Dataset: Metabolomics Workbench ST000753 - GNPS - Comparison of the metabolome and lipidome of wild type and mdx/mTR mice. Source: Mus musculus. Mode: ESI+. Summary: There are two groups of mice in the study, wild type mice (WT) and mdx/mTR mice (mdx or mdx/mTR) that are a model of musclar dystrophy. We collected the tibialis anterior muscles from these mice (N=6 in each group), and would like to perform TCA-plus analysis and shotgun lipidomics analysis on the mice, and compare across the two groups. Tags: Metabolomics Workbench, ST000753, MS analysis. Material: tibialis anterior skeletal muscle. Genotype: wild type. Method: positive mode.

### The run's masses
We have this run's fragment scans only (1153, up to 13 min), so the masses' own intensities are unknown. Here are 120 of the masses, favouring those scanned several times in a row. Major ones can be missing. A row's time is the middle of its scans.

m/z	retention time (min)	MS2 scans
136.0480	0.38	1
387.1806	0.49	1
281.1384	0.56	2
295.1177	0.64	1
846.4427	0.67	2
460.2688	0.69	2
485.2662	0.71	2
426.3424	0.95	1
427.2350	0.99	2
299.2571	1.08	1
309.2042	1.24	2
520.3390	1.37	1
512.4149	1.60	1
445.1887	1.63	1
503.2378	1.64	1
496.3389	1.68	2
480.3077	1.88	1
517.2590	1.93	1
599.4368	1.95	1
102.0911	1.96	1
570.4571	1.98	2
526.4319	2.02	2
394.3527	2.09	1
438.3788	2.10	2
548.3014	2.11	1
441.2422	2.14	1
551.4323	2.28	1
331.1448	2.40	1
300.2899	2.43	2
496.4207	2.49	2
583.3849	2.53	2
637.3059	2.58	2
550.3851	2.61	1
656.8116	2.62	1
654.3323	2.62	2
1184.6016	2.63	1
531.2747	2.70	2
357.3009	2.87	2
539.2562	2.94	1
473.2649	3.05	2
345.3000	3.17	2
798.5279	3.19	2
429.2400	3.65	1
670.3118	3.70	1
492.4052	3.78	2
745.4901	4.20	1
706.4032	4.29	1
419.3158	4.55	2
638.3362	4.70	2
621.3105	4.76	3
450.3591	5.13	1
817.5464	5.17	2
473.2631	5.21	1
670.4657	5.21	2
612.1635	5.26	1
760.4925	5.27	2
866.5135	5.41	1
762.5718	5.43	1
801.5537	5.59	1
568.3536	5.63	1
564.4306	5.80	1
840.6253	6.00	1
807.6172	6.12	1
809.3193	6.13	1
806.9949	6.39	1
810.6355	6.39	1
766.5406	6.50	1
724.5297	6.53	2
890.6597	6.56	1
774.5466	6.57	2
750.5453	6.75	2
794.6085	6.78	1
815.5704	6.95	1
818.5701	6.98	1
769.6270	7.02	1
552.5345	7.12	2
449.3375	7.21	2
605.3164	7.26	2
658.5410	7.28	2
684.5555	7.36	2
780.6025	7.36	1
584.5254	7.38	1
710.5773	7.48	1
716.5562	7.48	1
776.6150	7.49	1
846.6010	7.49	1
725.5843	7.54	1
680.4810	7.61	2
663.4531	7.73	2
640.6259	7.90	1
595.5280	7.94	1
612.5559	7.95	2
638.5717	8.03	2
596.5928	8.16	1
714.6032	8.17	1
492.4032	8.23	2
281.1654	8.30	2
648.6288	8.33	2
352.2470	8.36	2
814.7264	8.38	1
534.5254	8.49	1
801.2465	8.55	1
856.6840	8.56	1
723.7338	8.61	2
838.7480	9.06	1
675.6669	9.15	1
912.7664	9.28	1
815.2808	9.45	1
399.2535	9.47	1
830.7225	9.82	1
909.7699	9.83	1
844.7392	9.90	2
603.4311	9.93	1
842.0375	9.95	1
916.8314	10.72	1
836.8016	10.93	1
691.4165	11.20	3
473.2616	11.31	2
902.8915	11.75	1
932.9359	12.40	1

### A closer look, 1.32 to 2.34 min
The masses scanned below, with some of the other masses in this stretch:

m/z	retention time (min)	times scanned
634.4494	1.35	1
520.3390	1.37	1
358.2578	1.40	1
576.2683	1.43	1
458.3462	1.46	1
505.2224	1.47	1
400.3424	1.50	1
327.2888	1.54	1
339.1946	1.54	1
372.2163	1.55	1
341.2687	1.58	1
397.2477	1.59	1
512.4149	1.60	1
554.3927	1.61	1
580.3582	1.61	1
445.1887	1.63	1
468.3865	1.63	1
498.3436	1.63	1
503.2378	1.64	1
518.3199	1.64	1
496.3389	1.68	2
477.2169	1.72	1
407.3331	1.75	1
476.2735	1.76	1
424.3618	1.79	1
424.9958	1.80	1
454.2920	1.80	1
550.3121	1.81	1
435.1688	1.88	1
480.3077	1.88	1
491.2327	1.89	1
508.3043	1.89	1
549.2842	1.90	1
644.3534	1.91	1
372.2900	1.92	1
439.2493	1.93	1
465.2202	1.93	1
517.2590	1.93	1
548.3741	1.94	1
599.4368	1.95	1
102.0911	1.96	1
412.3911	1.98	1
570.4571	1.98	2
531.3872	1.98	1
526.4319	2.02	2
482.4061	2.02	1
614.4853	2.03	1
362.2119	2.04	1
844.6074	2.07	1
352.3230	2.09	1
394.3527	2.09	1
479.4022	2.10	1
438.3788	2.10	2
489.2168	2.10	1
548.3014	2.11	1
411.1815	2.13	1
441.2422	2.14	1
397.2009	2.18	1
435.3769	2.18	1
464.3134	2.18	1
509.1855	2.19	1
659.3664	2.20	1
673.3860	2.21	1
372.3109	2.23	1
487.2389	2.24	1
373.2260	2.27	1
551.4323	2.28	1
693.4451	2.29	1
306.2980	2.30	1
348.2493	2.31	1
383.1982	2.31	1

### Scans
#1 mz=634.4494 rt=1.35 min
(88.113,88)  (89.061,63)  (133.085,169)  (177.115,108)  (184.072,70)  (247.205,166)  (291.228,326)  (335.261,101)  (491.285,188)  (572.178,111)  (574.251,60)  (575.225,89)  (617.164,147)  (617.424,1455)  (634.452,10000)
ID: [M+NH4]+ of C33H60O10: Nonoxynol-9, CCCCCCCCCc1ccc(OCCOCCOCCOCCOCCOCCOCCOCCOCCO)cc1, or an isomer much like it. (p = 0.97).
Peak formulas, by exact mass: m/z 247.205 C17H27O+; m/z 491.285 C24H43O10+; m/z 617.424 C33H61O10+ (NH3 lost); m/z 634.452 C33H64NO10+ (precursor)
Possible structures for C33H60O10 [M+NH4]+ (probability): Nonoxynol-9, CCCCCCCCCc1ccc(OCCOCCOCCOCCOCCOCCOCCOCCOCCO)cc1: 0.37; CCC(C)CCC(CC)c1ccc(OCCOCCOCCOCCOCCOCCOCCOCCOCCO)cc1: 0.07; CCC(C)CC(C)(CC)c1ccc(OCCOCCOCCOCCOCCOCCOCCOCCOCCO)cc1: 0.06; CCCCCCC(C)(C)c1ccc(OCCOCCOCCOCCOCCOCCOCCOCCOCCO)cc1: 0.04; not listed: 0.46

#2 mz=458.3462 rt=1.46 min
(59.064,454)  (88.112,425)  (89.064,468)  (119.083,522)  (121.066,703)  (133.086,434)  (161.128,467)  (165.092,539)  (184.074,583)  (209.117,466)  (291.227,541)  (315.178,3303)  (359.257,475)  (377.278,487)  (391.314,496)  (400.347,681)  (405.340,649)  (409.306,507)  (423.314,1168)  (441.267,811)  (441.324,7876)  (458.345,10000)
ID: By mass alone: 133.086 C6H13O3+, 121.066 C8H9O+, 88.112 C5H14N+.

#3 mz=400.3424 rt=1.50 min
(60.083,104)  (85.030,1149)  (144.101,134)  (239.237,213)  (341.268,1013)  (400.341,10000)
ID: C23H46NO4, seen as [M]+: CAR 16:0. The spectrum gives chain length, not branching or attachment site.
Peak formulas, by exact mass: m/z 144.101 C7H14NO2+; m/z 239.237 C16H31O+; m/z 341.268 C20H37O4+ (C3H9N lost); m/z 400.341 C23H46NO4+ (precursor)

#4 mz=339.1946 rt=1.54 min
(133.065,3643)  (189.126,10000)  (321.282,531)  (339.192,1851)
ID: Composition C22H27O3+; not identified further. (p = 0.99).
Peak formulas, by exact mass: m/z 133.065 C9H9O+; m/z 189.126 C13H17O+; m/z 339.192 C22H27O3+ (precursor)

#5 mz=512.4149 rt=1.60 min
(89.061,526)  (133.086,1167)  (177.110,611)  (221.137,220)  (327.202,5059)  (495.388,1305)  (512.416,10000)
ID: Ion C26H58NO8+, likely [M+NH4]+ of C26H54O8; structure open. (p = 0.97). Likely class: Organooxygen compounds.
Peak formulas, by exact mass: m/z 133.086 C6H13O3+; m/z 221.137 C10H21O5+; m/z 327.202 C14H31O8+; m/z 495.388 C26H55O8+ (NH3 lost); m/z 512.416 C26H58NO8+ (precursor)
Possible structures for C26H54O8 [M+NH4]+ (probability): Dodecylheptaglycol, CCCCCCCCCCCCOCCOCCOCCOCCOCCOCCOCCO: 0.18; CCCCCCCCCCC(C)OCCOCCOCCOCCOCCOCCOCCO (in silico): 0.07; CCCCCCCC(CCCC)OCCOCCOCCOCCOCCOCCOCCO: 0.06; not listed: 0.69

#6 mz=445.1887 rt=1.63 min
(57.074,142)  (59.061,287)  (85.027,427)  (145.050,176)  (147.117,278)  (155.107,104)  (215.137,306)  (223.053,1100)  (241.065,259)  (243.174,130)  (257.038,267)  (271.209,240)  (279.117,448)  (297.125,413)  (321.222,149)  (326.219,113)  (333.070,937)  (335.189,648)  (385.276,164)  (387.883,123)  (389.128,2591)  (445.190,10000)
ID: By mass alone: 147.117 C11H15+, 59.061 C2H7N2+.

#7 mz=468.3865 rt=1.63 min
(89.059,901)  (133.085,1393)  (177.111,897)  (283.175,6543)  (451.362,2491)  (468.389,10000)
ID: Ion C24H54NO7+, likely [M+NH4]+ of C24H50O7; structure open. (p = 0.98).
Peak formulas, by exact mass: m/z 283.175 C12H27O7+; m/z 451.362 C24H51O7+ (NH3 lost); m/z 468.389 C24H54NO7+ (precursor)
Possible structures for C24H50O7 [M+NH4]+ (probability): Hexaethylene glycol monododecyl ether, CCCCCCCCCCCCOCCOCCOCCOCCOCCOCCO: 0.45; CCCCCCCCCCC(C)OCCOCCOCCOCCOCCOCCO (in silico): 0.04; CCCCCCCC(CCCC)OCCOCCOCCOCCOCCOCCO: 0.03; not listed: 0.48

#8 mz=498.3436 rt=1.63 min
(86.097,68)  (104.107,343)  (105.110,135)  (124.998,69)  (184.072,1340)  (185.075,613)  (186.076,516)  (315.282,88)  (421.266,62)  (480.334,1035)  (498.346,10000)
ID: Losses from the precursor: H2O to 480.334. By mass alone: 104.107 C5H14NO+.

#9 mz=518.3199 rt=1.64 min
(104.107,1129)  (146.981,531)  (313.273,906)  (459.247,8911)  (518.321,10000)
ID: [M+Na]+ of LPC 16:0, C24H50NO7P; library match, given at the level the spectrum supports. The spectrum gives chain length, not branching or attachment site. (lysophosphatidylcholine).
Peak formulas, by exact mass: m/z 104.107 C5H14NO+; m/z 146.981 C2H5NaO4P+; m/z 313.273 C19H37O3+; m/z 459.247 C21H41NaO7P+ (C3H9N lost); m/z 518.321 C24H50NNaO7P+ (precursor)

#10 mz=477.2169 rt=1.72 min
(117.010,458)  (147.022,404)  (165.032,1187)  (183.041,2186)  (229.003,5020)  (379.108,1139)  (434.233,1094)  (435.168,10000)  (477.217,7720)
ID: Tentative composition C22H39O7P2+. (p = 0.74). Likely class: Benzene and substituted derivatives.
Peak formulas, by exact mass: m/z 229.003 C5H11O6P2+; m/z 379.108 C15H25O7P2+ (C7H14 lost); m/z 435.168 C19H33O7P2+ (C3H6 lost); m/z 477.217 C22H39O7P2+ (precursor)

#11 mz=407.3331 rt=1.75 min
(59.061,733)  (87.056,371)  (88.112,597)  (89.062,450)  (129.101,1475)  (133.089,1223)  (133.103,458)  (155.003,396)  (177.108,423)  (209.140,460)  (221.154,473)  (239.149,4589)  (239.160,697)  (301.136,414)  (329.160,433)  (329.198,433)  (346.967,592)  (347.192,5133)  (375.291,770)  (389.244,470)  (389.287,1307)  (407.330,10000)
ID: By mass alone: 88.112 C5H14N+, 87.056 C3H7N2O+, 59.061 C2H7N2+.

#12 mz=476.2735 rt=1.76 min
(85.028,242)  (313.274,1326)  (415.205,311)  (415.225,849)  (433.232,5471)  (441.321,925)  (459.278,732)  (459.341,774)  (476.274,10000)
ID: Tentatively the lipid PE O-16:0 (C21H44NO7P, [M+Na]+). Another ion of the same compound would help confirm this. (p = 0.59).
Peak formulas, by exact mass: m/z 85.028 C4H5O2+; m/z 313.274 C19H37O3+; m/z 433.232 C19H39NaO7P+ (C2H5N lost); m/z 476.274 C21H44NNaO7P+ (precursor)

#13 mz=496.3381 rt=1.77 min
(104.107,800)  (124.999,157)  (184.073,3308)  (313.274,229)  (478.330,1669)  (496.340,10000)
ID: Comes out with scan 9, and together they fit one molecule, C24H50NO7P, as [M+Na]+ there and [M+H]+ here. Lipid: LPC 16:0 (C24H50NO7P, [M+H]+). Branching and the place of the chain on the backbone are not determined.
Peak formulas, by exact mass: m/z 104.107 C5H14NO+; m/z 124.999 C2H6O4P+; m/z 184.073 C5H15NO4P+; m/z 313.274 C19H37O3+; m/z 478.330 C24H49NO6P+ (H2O lost); m/z 496.340 C24H51NO7P+ (precursor)

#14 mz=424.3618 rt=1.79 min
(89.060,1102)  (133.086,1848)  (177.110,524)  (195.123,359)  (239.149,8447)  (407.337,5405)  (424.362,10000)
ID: [M+NH4]+ of C22H46O6; probably Laureth-5, CCCCCCCCCCCCOCCOCCOCCOCCOCCO or a near isomer. (p = 0.78). Likely class: Organooxygen compounds.
Peak formulas, by exact mass: m/z 195.123 C8H19O5+; m/z 239.149 C10H23O6+; m/z 407.337 C22H47O6+ (NH3 lost); m/z 424.362 C22H50NO6+ (precursor)

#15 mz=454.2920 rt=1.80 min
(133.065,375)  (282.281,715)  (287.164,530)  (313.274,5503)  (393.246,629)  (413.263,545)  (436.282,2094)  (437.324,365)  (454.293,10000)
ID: Appears at about the same time as scan 12, and together they fit one molecule, C21H44NO7P, as [M+Na]+ there and [M+H]+ here. Lipid: LPE 16:0 (C21H44NO7P, [M+H]+). Branching and the place of the chain on the backbone are not determined.
Peak formulas, by exact mass: m/z 133.065 C9H9O+; m/z 313.274 C19H37O3+; m/z 413.263 C19H42O7P+ (C2H3N lost); m/z 436.282 C21H43NO6P+ (H2O lost); m/z 454.293 C21H45NO7P+ (precursor)

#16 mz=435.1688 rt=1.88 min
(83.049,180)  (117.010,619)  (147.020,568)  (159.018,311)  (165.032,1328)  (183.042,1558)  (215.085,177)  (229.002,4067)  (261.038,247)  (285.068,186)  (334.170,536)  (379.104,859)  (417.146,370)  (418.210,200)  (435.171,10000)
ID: Ion C19H33O7P2+, likely [M+H]+ of C19H32O7P2; structure open. (p = 0.92). Likely class: Benzene and substituted derivatives.
Peak formulas, by exact mass: m/z 83.049 C5H7O+; m/z 147.020 C5H8O3P+; m/z 165.032 C5H10O4P+; m/z 215.085 C17H11+; m/z 229.002 C5H11O6P2+; m/z 285.068 C16H14O3P+; m/z 334.170 C19H27O3P+•; m/z 379.104 C15H25O7P2+ (C4H8 lost); m/z 435.171 C19H33O7P2+ (precursor)
Possible structures for C19H32O7P2 [M+H]+ (probability): CC(C)(C)c1ccc(OP2OCC(CO)(COP(O)O)CO2)c(C(C)(C)C)c1 (in silico): 0.20; not listed: 0.80

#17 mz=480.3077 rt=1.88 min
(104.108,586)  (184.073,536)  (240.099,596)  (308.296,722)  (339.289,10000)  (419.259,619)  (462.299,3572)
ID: Composition C23H47NO7P+; not identified further. (p = 1.00). Likely class: Glycerophospholipids.
Peak formulas, by exact mass: m/z 104.108 C5H14NO+; m/z 184.073 C5H15NO4P+; m/z 240.099 C8H19NO5P+; m/z 308.296 C20H38NO+; m/z 339.289 C21H39O3+; m/z 462.299 C23H45NO6P+ (H2O lost)

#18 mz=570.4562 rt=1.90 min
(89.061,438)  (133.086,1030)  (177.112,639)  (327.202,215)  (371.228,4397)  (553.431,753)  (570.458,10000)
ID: Ion C29H64NO9+, likely [M+NH4]+ of C29H60O9; structure open. (p = 0.96). Likely class: Organooxygen compounds.
Peak formulas, by exact mass: m/z 89.061 C4H9O2+; m/z 133.086 C6H13O3+; m/z 177.112 C8H17O4+; m/z 327.202 C14H31O8+; m/z 371.228 C16H35O9+; m/z 553.431 C29H61O9+ (NH3 lost); m/z 570.458 C29H64NO9+ (precursor)
Possible structures for C29H60O9 [M+NH4]+ (probability): CCCCCCCCCCCC(C)OCCOCCOCCOCCOCCOCCOCCOCCO: 0.23; CCCCCCCCCCCCCOCCOCCOCCOCCOCCOCCOCCOCCO: 0.06; CCCCCCC(CCCCCC)OCCOCCOCCOCCOCCOCCOCCOCCO (in silico): 0.03; not listed: 0.68

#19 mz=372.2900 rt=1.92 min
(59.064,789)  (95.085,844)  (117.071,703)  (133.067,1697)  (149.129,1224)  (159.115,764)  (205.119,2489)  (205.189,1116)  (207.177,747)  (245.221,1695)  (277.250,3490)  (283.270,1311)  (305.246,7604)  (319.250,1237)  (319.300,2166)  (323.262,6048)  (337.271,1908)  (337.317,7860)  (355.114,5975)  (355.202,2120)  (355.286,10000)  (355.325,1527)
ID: By mass alone: 95.085 C7H11+.

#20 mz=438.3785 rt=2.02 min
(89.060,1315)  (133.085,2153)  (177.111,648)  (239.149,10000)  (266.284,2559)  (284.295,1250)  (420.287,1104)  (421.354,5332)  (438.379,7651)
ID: Ion C23H52NO6+, likely [M+NH4]+ of C23H48O6; structure open. (p = 0.98). Likely class: Organooxygen compounds.
Peak formulas, by exact mass: m/z 239.149 C10H23O6+; m/z 421.354 C23H49O6+ (NH3 lost); m/z 438.379 C23H52NO6+ (precursor)
Possible structures for C23H48O6 [M+NH4]+ (probability): 2-[2-[2-[2-(2-tridecoxyethoxy)ethoxy]ethoxy]ethoxy]ethanol, CCCCCCCCCCCCCOCCOCCOCCOCCOCCO: 0.20; CCCCCCCCCCCC(C)OCCOCCOCCOCCOCCO (in silico): 0.08; CC(C)CC(C)CCCC(C)CCOCCOCCOCCOCCOCCO: 0.03; not listed: 0.69

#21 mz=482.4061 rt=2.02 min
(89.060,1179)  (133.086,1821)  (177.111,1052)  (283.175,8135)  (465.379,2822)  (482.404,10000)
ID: Ion C25H56NO7+, likely [M+NH4]+ of C25H52O7; structure open. (p = 0.94). Likely class: Organooxygen compounds.
Peak formulas, by exact mass: m/z 283.175 C12H27O7+; m/z 465.379 C25H53O7+ (NH3 lost); m/z 482.404 C25H56NO7+ (precursor)
Possible structures for C25H52O7 [M+NH4]+ (probability): CCCCCCCCCCCCCOCCOCCOCCOCCOCCOCCO: 0.22; CCCCCCCCCCCC(C)OCCOCCOCCOCCOCCOCCO (in silico): 0.10; not listed: 0.68

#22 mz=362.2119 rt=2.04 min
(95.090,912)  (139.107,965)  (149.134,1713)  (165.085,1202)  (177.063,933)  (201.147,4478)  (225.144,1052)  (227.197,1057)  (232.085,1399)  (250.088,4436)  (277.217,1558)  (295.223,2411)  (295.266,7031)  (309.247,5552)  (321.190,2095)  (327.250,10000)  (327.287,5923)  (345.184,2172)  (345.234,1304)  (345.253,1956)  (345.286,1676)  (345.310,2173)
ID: Tentative composition C24H28NO2+. Much of the strong signal is not assigned to this ion.

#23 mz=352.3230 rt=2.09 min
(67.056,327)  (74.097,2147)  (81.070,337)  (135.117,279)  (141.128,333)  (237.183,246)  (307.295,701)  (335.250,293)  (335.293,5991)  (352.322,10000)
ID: Composition C22H42NO2+; not identified further. (p = 1.00).
Peak formulas, by exact mass: m/z 81.070 C6H9+; m/z 135.117 C10H15+; m/z 141.128 C9H17O+; m/z 237.183 C15H25O2+; m/z 335.293 C22H39O2+ (NH3 lost); m/z 352.322 C22H42NO2+ (precursor)

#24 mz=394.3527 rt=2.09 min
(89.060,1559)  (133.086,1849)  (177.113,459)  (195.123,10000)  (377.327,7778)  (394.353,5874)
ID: Ion C21H48NO5+, likely [M+NH4]+ of C21H44O5; structure open. (p = 0.95). Likely class: Organooxygen compounds.
Peak formulas, by exact mass: m/z 195.123 C8H19O5+; m/z 377.327 C21H45O5+ (NH3 lost); m/z 394.353 C21H48NO5+ (precursor)
Possible structures for C21H44O5 [M+NH4]+ (probability): 2-[2-[2-(2-tridecoxyethoxy)ethoxy]ethoxy]ethanol, CCCCCCCCCCCCCOCCOCCOCCOCCO: 0.26; 2-[2-[2-[2-(11-methyldodecoxy)ethoxy]ethoxy]ethoxy]ethanol, CC(C)CCCCCCCCCCOCCOCCOCCOCCO: 0.03; not listed: 0.71

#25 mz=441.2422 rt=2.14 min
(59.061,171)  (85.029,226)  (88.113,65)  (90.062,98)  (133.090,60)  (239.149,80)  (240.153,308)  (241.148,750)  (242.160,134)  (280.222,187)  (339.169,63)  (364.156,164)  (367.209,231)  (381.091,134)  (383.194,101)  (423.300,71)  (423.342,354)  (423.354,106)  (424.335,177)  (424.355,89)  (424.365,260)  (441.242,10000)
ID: By mass alone: 88.113 C5H14N+, 85.029 C4H5O2+.

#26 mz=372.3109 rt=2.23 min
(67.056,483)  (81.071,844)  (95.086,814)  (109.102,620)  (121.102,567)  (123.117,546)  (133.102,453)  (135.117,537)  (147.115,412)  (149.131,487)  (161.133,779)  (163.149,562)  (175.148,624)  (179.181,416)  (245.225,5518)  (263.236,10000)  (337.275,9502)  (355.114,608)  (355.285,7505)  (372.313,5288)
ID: Composition C21H42NO4+; not identified further. (p = 1.00).
Peak formulas, by exact mass: m/z 81.071 C6H9+; m/z 95.086 C7H11+; m/z 109.102 C8H13+; m/z 121.102 C9H13+; m/z 123.117 C9H15+; m/z 133.102 C10H13+; m/z 135.117 C10H15+; m/z 149.131 C11H17+; m/z 161.133 C12H17+; m/z 163.149 C12H19+; m/z 175.148 C13H19+; m/z 245.225 C18H29+; m/z 263.236 C18H31O+; m/z 337.275 C21H37O3+ (H2O + NH3 lost); m/z 355.285 C21H39O4+ (NH3 lost); m/z 372.313 C21H42NO4+ (precursor)

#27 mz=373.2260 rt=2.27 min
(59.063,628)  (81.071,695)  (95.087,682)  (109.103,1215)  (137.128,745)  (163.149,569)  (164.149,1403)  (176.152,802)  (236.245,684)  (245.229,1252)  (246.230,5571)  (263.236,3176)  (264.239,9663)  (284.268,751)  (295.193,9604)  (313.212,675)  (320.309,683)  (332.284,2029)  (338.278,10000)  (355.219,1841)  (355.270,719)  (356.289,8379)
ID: By mass alone: 163.149 C12H19+, 81.071 C6H9+.

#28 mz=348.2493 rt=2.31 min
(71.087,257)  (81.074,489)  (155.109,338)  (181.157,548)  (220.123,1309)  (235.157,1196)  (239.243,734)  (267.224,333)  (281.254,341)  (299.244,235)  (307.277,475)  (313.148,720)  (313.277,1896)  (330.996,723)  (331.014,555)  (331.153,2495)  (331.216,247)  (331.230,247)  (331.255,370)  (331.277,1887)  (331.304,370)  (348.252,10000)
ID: No annotation.

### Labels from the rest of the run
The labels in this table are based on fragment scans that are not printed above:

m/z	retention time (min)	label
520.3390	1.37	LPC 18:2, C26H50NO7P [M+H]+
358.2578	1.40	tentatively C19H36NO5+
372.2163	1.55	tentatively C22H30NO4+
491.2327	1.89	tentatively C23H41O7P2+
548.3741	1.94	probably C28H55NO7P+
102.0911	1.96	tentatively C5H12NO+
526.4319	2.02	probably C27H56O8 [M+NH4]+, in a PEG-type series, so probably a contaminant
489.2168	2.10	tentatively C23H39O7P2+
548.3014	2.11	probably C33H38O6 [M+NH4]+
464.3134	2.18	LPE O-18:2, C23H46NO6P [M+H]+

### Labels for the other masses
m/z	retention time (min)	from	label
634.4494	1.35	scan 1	Nonoxynol-9 or an isomer, C33H60O10 [M+NH4]+, usually a lab contaminant
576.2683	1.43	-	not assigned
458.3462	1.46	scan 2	not assigned
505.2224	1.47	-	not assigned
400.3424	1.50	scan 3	putatively CAR 16:0, C23H46NO4 [M]+
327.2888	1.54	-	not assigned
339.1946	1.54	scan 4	C22H27O3+
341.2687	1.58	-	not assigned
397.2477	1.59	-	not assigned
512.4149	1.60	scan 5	probably C26H54O8 [M+NH4]+, in a PEG-type series, so probably a contaminant
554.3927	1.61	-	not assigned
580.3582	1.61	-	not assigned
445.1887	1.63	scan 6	not assigned
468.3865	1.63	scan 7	probably C24H50O7 [M+NH4]+, in a PEG-type series, so probably a contaminant
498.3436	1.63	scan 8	not assigned
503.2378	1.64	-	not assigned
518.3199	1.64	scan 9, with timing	probably [M+Na]+ of the molecule that gives 496.3389 (LPC 16:0)
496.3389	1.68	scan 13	LPC 16:0, C24H50NO7P [M+H]+
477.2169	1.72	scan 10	tentatively C22H39O7P2+
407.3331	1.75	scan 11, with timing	probably [M+H]+ of the molecule that gives 424.3618 (likely Laureth-5 or an isomer), usually a lab contaminant
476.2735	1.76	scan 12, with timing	probably [M+Na]+ of the molecule that gives 454.2920 (LPE 16:0)
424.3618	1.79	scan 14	likely Laureth-5 or an isomer, C22H46O6 [M+NH4]+, usually a lab contaminant
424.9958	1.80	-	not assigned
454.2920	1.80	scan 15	LPE 16:0, C21H44NO7P [M+H]+
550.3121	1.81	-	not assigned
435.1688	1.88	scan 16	probably C19H32O7P2 [M+H]+
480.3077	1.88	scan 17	C23H47NO7P+
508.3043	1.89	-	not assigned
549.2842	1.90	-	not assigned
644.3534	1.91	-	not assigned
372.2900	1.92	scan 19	not assigned
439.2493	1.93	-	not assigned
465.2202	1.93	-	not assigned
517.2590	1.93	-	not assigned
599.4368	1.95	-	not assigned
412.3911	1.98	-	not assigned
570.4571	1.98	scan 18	probably C29H60O9 [M+NH4]+, in a PEG-type series, so probably a contaminant
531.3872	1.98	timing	probably [M+Na]+ of the molecule that gives 526.4319 (C27H56O8), in a PEG-type series, so probably a contaminant
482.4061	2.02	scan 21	probably C25H52O7 [M+NH4]+, in a PEG-type series, so probably a contaminant
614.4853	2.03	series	likely an ethoxylated polymer, in a series 44.026 Da apart in neutral mass
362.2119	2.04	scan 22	tentatively C24H28NO2+ (the spectrum may be mixed)
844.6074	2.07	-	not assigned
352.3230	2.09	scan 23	C22H42NO2+
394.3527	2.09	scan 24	probably C21H44O5 [M+NH4]+, in a PEG-type series, so probably a contaminant
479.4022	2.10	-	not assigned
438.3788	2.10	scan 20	probably C23H48O6 [M+NH4]+, in a PEG-type series, so probably a contaminant
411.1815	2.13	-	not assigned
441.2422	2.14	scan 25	not assigned
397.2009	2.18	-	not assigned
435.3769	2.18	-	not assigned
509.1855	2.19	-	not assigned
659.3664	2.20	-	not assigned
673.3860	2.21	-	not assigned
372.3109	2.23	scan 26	C21H42NO4+
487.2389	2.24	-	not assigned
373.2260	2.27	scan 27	not assigned
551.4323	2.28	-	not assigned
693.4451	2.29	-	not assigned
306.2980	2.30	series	likely an ethoxylated polymer, in a series 44.026 Da apart in neutral mass
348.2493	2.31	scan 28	not assigned
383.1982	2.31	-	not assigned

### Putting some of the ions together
- At 1.68 min, 2 masses probably come from one molecule, LPC 16:0 (C24H50NO7P): 496.3389 [M+H]+ and 518.3199 [M+Na]+.
- At 1.79 min, 2 masses probably come from one molecule, likely Laureth-5 or an isomer (C22H46O6), usually a lab contaminant: 424.3618 [M+NH4]+ and 407.3331 [M+H]+.
- At 1.80 min, 2 masses probably come from one molecule, LPE 16:0 (C21H44NO7P): 454.2920 [M+H]+ and 476.2735 [M+Na]+.
- At 2.02 min, 2 masses probably come from one molecule, C27H56O8, in a PEG-type series, so probably a contaminant: 526.4319 [M+NH4]+ and 531.3872 [M+Na]+.